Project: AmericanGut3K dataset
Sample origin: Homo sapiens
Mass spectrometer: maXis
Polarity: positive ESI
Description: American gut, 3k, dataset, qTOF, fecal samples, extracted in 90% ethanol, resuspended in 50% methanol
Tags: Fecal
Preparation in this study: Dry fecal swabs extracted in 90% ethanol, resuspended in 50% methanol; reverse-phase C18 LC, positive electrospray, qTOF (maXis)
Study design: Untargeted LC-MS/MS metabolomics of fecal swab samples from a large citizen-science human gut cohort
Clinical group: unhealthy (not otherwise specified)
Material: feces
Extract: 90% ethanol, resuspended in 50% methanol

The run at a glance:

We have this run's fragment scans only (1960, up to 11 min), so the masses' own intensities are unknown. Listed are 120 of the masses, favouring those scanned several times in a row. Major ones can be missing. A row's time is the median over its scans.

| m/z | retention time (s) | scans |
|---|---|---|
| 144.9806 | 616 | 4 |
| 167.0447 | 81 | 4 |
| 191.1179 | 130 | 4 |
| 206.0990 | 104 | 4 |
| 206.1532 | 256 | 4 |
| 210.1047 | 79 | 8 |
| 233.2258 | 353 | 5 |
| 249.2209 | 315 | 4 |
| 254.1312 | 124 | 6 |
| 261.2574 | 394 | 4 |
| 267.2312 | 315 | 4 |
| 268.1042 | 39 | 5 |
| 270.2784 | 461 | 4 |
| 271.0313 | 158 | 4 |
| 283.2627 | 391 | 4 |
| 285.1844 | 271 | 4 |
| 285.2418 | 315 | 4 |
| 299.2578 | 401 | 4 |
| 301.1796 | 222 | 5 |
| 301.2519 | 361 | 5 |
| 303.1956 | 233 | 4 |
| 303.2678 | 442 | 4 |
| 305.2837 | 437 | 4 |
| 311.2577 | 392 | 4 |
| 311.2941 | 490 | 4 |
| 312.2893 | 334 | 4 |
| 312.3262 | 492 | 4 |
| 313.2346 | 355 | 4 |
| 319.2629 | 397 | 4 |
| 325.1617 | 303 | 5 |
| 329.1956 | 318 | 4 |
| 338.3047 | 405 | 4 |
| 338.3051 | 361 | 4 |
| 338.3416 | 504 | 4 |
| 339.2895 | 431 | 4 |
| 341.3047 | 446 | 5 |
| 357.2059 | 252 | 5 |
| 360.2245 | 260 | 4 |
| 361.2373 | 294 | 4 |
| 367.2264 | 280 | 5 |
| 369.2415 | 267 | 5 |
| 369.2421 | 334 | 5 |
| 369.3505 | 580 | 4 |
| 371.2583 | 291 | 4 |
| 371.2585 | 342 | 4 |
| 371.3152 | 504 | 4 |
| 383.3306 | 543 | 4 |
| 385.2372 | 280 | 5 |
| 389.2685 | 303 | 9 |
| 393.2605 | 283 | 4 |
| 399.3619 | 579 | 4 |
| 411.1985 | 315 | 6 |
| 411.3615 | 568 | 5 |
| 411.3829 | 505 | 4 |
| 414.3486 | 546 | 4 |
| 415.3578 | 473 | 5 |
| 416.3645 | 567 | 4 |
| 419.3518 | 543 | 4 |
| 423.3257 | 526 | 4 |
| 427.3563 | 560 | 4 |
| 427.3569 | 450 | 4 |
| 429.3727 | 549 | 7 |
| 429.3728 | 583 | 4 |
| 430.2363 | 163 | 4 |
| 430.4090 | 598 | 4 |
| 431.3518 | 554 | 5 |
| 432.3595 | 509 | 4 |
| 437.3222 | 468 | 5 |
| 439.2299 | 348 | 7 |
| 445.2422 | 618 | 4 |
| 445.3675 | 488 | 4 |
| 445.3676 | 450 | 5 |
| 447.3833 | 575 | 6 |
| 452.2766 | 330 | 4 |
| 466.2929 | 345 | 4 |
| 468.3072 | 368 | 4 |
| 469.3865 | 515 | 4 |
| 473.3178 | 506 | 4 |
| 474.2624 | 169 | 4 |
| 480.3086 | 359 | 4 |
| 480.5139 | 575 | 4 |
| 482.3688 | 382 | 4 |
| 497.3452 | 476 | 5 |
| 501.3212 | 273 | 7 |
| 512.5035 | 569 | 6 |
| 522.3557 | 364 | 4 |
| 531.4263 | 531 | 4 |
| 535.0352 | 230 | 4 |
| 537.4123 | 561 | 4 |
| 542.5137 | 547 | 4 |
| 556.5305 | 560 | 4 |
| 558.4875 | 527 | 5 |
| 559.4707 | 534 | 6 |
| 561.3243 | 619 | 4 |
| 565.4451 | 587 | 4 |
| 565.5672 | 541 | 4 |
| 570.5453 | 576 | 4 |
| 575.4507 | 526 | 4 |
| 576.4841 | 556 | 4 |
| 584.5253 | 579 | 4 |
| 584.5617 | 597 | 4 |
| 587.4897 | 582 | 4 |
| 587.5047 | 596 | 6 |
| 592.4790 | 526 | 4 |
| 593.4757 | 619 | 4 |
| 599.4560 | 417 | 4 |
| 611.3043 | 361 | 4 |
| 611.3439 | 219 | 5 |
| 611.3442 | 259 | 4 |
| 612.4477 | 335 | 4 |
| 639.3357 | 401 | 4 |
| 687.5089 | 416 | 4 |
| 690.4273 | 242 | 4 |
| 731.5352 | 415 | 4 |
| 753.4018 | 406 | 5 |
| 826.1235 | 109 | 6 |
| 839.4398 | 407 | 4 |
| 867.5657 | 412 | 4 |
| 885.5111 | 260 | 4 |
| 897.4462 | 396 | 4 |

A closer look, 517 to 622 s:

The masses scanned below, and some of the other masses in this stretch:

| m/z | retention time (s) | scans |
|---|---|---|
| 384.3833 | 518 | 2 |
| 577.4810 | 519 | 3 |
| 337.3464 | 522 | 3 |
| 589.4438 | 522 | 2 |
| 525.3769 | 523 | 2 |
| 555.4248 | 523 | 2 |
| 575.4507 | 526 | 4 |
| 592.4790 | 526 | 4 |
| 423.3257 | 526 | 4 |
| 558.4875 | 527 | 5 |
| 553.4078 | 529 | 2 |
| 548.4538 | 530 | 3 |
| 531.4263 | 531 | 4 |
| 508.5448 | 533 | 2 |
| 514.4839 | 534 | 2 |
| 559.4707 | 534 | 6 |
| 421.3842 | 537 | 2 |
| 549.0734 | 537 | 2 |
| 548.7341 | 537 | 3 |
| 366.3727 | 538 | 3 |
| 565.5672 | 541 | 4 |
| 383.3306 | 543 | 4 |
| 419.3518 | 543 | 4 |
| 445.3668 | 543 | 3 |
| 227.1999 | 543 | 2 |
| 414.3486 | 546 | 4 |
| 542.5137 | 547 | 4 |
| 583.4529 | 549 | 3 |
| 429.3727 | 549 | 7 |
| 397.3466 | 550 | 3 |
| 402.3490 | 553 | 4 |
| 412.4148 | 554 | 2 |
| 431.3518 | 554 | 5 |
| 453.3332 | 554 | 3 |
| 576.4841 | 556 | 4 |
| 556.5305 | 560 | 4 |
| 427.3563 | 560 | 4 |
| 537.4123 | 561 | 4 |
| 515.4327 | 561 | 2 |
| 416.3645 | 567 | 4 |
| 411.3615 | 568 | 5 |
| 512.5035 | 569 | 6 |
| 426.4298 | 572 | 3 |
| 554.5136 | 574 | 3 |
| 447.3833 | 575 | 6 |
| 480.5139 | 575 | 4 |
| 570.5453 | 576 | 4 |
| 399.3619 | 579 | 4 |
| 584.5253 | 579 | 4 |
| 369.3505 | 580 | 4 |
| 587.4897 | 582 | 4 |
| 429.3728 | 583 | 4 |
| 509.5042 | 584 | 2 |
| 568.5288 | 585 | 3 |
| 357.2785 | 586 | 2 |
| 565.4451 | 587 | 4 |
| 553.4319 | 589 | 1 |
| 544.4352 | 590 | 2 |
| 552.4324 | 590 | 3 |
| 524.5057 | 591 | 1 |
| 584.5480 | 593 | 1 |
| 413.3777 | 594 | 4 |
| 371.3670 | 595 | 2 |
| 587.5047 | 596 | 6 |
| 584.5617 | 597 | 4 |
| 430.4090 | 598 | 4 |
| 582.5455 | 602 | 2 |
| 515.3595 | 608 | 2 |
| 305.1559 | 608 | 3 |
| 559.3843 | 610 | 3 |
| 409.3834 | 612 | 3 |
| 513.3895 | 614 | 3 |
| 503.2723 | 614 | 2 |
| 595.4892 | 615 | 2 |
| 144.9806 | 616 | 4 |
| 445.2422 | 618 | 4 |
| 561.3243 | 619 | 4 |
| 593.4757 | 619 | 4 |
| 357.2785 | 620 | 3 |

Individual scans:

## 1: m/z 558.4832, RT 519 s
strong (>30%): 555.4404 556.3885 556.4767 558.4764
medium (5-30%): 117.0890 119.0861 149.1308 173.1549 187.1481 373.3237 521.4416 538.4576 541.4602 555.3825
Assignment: Not annotated.

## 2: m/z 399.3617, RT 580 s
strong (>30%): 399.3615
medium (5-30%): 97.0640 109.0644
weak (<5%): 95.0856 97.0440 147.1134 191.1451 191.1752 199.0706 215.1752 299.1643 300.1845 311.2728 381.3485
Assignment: The ion is C28H47O+. Class: Steroids and steroid derivatives.
Assigned peaks:
- 399.3615 precursor
- 381.3485 C28H45+ loss of H2O
- 311.2728 C23H35+ loss of C5H12O
- 109.0644 C7H9O+
- 97.0640 C6H9O+
- 95.0856 C7H11+
Structure candidates for C28H46O [M+H]+, most likely first:
- CCC(C)CCCC(C)C1CCC2C3CCC4=CC(=O)CCC4(C)C3CCC12C 0.36
- campest-4-en-3-one, CC(C)C(C)CCC(C)C1CCC2C3CCC4=CC(=O)CCC4(C)C3CCC12C 0.07
- CCC(CCCC(C)C)C1CCC2C3CCC4=CC(=O)CCC4(C)C3CCC12C 0.06
- CC(C)CCCC(C)C1CCC2C3C(C)CC4=CC(=O)CCC4(C)C3CCC12C 0.05
- none of these 0.46

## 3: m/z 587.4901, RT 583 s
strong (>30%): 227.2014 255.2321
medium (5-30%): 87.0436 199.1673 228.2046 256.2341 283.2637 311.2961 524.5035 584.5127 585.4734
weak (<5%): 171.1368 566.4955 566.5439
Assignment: Tentative composition C34H67O7+. This scan alone may not settle the call.

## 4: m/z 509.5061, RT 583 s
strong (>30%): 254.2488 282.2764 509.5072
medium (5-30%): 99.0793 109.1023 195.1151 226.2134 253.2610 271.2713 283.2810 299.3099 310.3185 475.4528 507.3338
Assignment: Unassigned.

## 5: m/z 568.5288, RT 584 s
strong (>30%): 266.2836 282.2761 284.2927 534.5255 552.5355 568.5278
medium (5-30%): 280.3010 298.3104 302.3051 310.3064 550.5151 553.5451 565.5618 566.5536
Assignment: The ion is C35H70NO4+.

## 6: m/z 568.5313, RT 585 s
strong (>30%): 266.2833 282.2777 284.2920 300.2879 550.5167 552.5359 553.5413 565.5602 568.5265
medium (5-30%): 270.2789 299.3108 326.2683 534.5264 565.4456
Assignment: The ion is C35H70NO4+. This scan alone may not settle the call.

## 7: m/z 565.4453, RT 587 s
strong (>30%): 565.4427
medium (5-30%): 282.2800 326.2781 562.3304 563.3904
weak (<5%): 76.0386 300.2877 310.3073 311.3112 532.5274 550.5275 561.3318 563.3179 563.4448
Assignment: Tentative composition C32H62NaO6+. Another ion of the same compound would help confirm this.

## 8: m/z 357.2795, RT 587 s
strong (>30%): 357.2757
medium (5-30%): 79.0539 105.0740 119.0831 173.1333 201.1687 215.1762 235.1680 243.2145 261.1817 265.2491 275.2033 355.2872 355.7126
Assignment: The ion is C24H37O2+. This scan alone may not settle the call.

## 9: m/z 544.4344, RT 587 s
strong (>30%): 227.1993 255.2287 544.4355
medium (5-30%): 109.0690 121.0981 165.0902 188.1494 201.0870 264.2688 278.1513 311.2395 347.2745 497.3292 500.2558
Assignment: Tentative composition C34H58NO4+. This scan alone may not settle the call.

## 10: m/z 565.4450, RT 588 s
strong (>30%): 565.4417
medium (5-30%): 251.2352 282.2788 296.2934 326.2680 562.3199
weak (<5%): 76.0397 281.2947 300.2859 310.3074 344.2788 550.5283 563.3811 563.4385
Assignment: Tentative composition C32H62NaO6+. Another ion of the same compound would help confirm this.

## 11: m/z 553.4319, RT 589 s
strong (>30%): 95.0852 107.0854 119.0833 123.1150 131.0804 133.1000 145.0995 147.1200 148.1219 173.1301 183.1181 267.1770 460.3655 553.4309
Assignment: Small ions: 133.1000 C10H13+, 131.0804 C5H11N2O2+, 107.0854 C8H11+, 95.0852 C7H11+.

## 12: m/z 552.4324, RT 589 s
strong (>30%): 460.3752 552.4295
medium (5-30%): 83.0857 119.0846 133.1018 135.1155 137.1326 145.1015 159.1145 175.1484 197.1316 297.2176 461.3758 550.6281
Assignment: Small ions: 145.1015 C11H13+, 137.1326 C10H17+, 135.1155 C10H15+, 119.0846 C9H11+, 83.0857 C6H11+.

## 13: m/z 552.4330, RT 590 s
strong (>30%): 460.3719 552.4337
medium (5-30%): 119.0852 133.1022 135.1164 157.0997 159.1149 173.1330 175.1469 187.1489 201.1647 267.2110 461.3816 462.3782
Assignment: Small ions: 135.1164 C10H15+, 119.0852 C9H11+.

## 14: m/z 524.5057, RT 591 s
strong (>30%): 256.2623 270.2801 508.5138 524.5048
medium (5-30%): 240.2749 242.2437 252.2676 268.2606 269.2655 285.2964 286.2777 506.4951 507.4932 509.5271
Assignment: Neutral losses: H2O to 506.4951.

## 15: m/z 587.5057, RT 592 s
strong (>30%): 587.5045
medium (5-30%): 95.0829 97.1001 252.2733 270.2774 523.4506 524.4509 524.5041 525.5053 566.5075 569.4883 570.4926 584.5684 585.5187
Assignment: Tentative composition C38H67O4+. This scan alone may not settle the call.

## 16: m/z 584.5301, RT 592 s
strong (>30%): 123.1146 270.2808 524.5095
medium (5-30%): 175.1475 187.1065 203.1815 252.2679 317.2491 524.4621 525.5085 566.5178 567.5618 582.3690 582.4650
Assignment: Neutral losses: H2O to 566.5178, C2H4O2 to 524.5095.

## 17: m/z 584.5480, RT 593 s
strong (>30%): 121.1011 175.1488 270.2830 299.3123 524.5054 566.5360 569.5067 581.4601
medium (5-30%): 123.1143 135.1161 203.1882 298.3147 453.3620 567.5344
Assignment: Neutral losses: H2O to 566.5360. Small ions: 135.1161 C10H15+, 121.1011 C9H13+.

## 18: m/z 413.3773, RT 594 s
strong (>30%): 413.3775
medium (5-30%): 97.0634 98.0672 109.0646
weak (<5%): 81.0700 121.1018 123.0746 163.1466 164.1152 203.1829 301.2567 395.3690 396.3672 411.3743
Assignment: The ion is C29H49O+. Class: Steroids and steroid derivatives.
Assigned peaks:
- 163.1466 C12H19+
- 109.0646 C7H9O+
- 97.0634 C6H9O+
- 81.0700 C6H9+
Structure candidates for C29H48O [M+H]+, most likely first:
- CC(C)CCCC(C)C1CCC2C3C(CCC12C)C1(C)CCC(=O)C=C1CC3(C)C 0.07
- CCC1CC2=CC(=O)CCC2(C)C2CCC3(C)C(C(C)CCCC(C)C)CCC3C12 0.07
- none of these 0.86

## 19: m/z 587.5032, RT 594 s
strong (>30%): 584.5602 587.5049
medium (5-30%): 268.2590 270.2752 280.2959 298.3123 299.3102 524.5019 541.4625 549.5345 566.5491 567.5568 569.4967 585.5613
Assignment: Tentative composition C38H67O4+. This scan alone may not settle the call. Some main peaks are unassigned, so the spectrum may be mixed.

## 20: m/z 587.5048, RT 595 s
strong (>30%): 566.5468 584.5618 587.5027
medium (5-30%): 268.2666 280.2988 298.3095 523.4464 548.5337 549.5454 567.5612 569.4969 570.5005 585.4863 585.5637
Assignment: Tentative composition C38H67O4+. This scan alone may not settle the call. Some main peaks are unassigned, so the spectrum may be mixed.

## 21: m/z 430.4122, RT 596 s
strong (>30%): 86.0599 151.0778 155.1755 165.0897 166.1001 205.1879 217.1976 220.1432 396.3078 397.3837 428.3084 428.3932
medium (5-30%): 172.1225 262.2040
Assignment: Small ions: 86.0599 C4H8NO+.

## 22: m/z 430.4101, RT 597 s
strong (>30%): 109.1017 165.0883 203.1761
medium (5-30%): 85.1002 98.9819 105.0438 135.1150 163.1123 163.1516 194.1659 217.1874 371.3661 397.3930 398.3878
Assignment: Small ions: 109.1017 C8H13+, 105.0438 C6H5N2+, 85.1002 C6H13+.

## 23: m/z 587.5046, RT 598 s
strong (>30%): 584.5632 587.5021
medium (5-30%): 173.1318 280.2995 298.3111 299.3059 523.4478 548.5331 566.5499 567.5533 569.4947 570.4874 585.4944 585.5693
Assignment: Tentative composition C38H67O4+.

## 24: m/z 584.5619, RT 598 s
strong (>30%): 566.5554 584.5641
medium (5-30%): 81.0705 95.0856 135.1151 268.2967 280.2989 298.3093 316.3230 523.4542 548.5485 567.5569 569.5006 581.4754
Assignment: Small ions: 95.0856 C7H11+, 81.0705 C6H9+.

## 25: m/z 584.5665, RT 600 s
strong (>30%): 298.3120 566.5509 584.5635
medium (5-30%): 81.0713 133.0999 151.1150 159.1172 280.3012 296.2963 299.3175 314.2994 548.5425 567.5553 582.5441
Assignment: Neutral losses: 2 H2O to 548.5425. Small ions: 133.0999 C10H13+.

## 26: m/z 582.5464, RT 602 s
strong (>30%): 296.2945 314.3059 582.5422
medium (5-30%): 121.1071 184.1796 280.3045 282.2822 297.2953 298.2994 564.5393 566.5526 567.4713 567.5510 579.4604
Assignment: The ion is C36H72NO4+.

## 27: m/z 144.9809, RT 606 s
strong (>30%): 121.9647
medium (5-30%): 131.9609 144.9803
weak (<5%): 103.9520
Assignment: Reads as inorganic or metal-containing ion.

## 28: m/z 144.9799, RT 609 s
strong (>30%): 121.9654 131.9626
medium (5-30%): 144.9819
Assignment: Reads as inorganic or metal-containing ion. This scan alone may not settle the call.

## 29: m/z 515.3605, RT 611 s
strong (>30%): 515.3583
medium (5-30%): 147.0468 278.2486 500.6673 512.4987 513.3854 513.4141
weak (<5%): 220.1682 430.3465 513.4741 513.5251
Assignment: Tentative composition C28H51O8+. This scan alone may not settle the call.

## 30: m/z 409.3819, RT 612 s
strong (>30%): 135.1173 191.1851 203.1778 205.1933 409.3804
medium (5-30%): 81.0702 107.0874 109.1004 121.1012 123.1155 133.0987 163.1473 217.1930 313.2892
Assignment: Tentative composition C30H49+.

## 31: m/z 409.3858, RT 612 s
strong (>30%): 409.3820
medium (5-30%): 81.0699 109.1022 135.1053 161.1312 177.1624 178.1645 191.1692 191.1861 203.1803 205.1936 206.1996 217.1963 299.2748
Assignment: Tentative composition C30H49+. This scan alone may not settle the call.

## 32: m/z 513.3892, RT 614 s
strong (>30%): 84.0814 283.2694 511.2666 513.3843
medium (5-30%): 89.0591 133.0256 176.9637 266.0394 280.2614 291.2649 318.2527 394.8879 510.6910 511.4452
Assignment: Small ions: 89.0591 C4H9O2+, 84.0814 C5H10N+. Possible markers: 89.0591 (polyethylene glycol unit), 84.0814 (lysine or pipecolate immonium).

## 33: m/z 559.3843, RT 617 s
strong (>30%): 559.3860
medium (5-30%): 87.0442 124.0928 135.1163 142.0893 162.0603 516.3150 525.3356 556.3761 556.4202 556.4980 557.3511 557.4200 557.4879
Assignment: Small ions: 135.1163 C10H15+, 87.0442 C4H7O2+.

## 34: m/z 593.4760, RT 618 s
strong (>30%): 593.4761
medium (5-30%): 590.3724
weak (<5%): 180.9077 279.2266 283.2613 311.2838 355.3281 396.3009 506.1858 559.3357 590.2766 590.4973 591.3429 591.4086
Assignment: Tentative composition C36H65O6+. This scan alone may not settle the call.

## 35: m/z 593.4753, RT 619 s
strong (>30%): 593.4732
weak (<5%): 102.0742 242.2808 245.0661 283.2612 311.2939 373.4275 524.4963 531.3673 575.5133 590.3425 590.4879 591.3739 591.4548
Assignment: Tentative composition C36H65O6+. This scan alone may not settle the call.

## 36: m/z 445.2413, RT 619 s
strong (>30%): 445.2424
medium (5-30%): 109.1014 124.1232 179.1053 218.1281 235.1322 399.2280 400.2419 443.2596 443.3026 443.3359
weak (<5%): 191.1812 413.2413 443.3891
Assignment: Small ions: 109.1014 C8H13+.

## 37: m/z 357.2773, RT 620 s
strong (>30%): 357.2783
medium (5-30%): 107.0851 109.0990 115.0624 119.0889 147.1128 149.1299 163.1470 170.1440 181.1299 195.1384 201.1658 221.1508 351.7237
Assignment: Tentative composition C24H37O2+.

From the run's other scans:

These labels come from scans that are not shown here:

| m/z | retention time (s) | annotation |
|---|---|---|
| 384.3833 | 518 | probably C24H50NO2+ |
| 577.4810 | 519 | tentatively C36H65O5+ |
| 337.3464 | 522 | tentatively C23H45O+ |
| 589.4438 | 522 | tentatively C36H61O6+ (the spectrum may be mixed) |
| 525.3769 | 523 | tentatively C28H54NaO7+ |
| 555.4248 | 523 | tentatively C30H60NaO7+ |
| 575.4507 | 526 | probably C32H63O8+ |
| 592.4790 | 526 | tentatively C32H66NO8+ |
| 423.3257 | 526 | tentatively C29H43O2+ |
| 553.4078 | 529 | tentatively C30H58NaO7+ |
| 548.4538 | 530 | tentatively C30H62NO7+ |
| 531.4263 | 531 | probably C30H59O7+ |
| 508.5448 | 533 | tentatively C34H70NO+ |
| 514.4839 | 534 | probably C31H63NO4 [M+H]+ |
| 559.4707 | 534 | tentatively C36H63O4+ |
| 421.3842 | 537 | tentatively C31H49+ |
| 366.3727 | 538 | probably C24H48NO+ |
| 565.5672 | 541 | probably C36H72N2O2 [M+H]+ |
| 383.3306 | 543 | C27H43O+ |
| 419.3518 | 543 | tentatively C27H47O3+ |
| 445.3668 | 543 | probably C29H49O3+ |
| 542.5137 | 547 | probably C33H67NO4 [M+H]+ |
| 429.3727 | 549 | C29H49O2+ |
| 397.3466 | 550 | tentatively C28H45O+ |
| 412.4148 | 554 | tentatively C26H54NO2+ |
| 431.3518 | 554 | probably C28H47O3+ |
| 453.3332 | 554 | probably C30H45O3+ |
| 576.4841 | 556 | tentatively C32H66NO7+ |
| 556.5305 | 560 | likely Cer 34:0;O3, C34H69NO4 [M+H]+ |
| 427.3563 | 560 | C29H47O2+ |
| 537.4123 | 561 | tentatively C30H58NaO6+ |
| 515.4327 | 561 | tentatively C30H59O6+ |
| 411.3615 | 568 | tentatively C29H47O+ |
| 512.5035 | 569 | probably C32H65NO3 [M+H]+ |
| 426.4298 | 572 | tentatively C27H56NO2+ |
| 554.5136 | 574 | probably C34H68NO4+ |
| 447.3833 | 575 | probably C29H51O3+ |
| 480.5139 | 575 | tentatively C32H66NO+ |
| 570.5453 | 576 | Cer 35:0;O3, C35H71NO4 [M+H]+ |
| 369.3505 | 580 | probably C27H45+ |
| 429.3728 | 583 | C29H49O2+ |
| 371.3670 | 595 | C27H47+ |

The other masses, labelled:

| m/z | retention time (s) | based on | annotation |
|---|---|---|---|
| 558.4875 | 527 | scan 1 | unlabelled |
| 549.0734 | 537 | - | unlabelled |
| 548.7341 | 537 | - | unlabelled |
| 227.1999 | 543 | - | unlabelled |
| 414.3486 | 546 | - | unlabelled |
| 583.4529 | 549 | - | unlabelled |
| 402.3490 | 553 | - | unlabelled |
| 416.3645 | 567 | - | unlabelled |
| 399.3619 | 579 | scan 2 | C28H47O+ |
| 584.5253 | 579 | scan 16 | unlabelled |
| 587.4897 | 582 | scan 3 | tentatively C34H67O7+ |
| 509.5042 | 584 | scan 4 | unlabelled |
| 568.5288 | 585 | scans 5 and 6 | probably C35H70NO4+ |
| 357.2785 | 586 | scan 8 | probably C24H37O2+ |
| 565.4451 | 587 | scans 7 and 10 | tentatively C32H62NaO6+ |
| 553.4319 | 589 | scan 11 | unlabelled |
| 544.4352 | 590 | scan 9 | tentatively C34H58NO4+ |
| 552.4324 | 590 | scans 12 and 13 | unlabelled |
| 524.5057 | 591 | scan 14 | unlabelled |
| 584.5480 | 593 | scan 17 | unlabelled |
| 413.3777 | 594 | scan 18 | C29H49O+ |
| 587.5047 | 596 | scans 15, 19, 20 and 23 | tentatively C38H67O4+ |
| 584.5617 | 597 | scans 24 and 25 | unlabelled |
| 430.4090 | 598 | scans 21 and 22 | unlabelled |
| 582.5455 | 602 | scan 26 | probably C36H72NO4+ |
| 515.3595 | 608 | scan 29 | tentatively C28H51O8+ |
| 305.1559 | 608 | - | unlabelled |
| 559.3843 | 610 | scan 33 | unlabelled |
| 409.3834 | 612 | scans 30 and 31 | tentatively C30H49+ |
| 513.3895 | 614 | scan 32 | unlabelled |
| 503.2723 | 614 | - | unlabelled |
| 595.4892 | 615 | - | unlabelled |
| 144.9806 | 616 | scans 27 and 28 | probably an inorganic or metal-containing ion |
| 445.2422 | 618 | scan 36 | unlabelled |
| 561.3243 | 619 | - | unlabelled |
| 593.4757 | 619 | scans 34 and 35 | tentatively C36H65O6+ |
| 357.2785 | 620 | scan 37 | tentatively C24H37O2+ |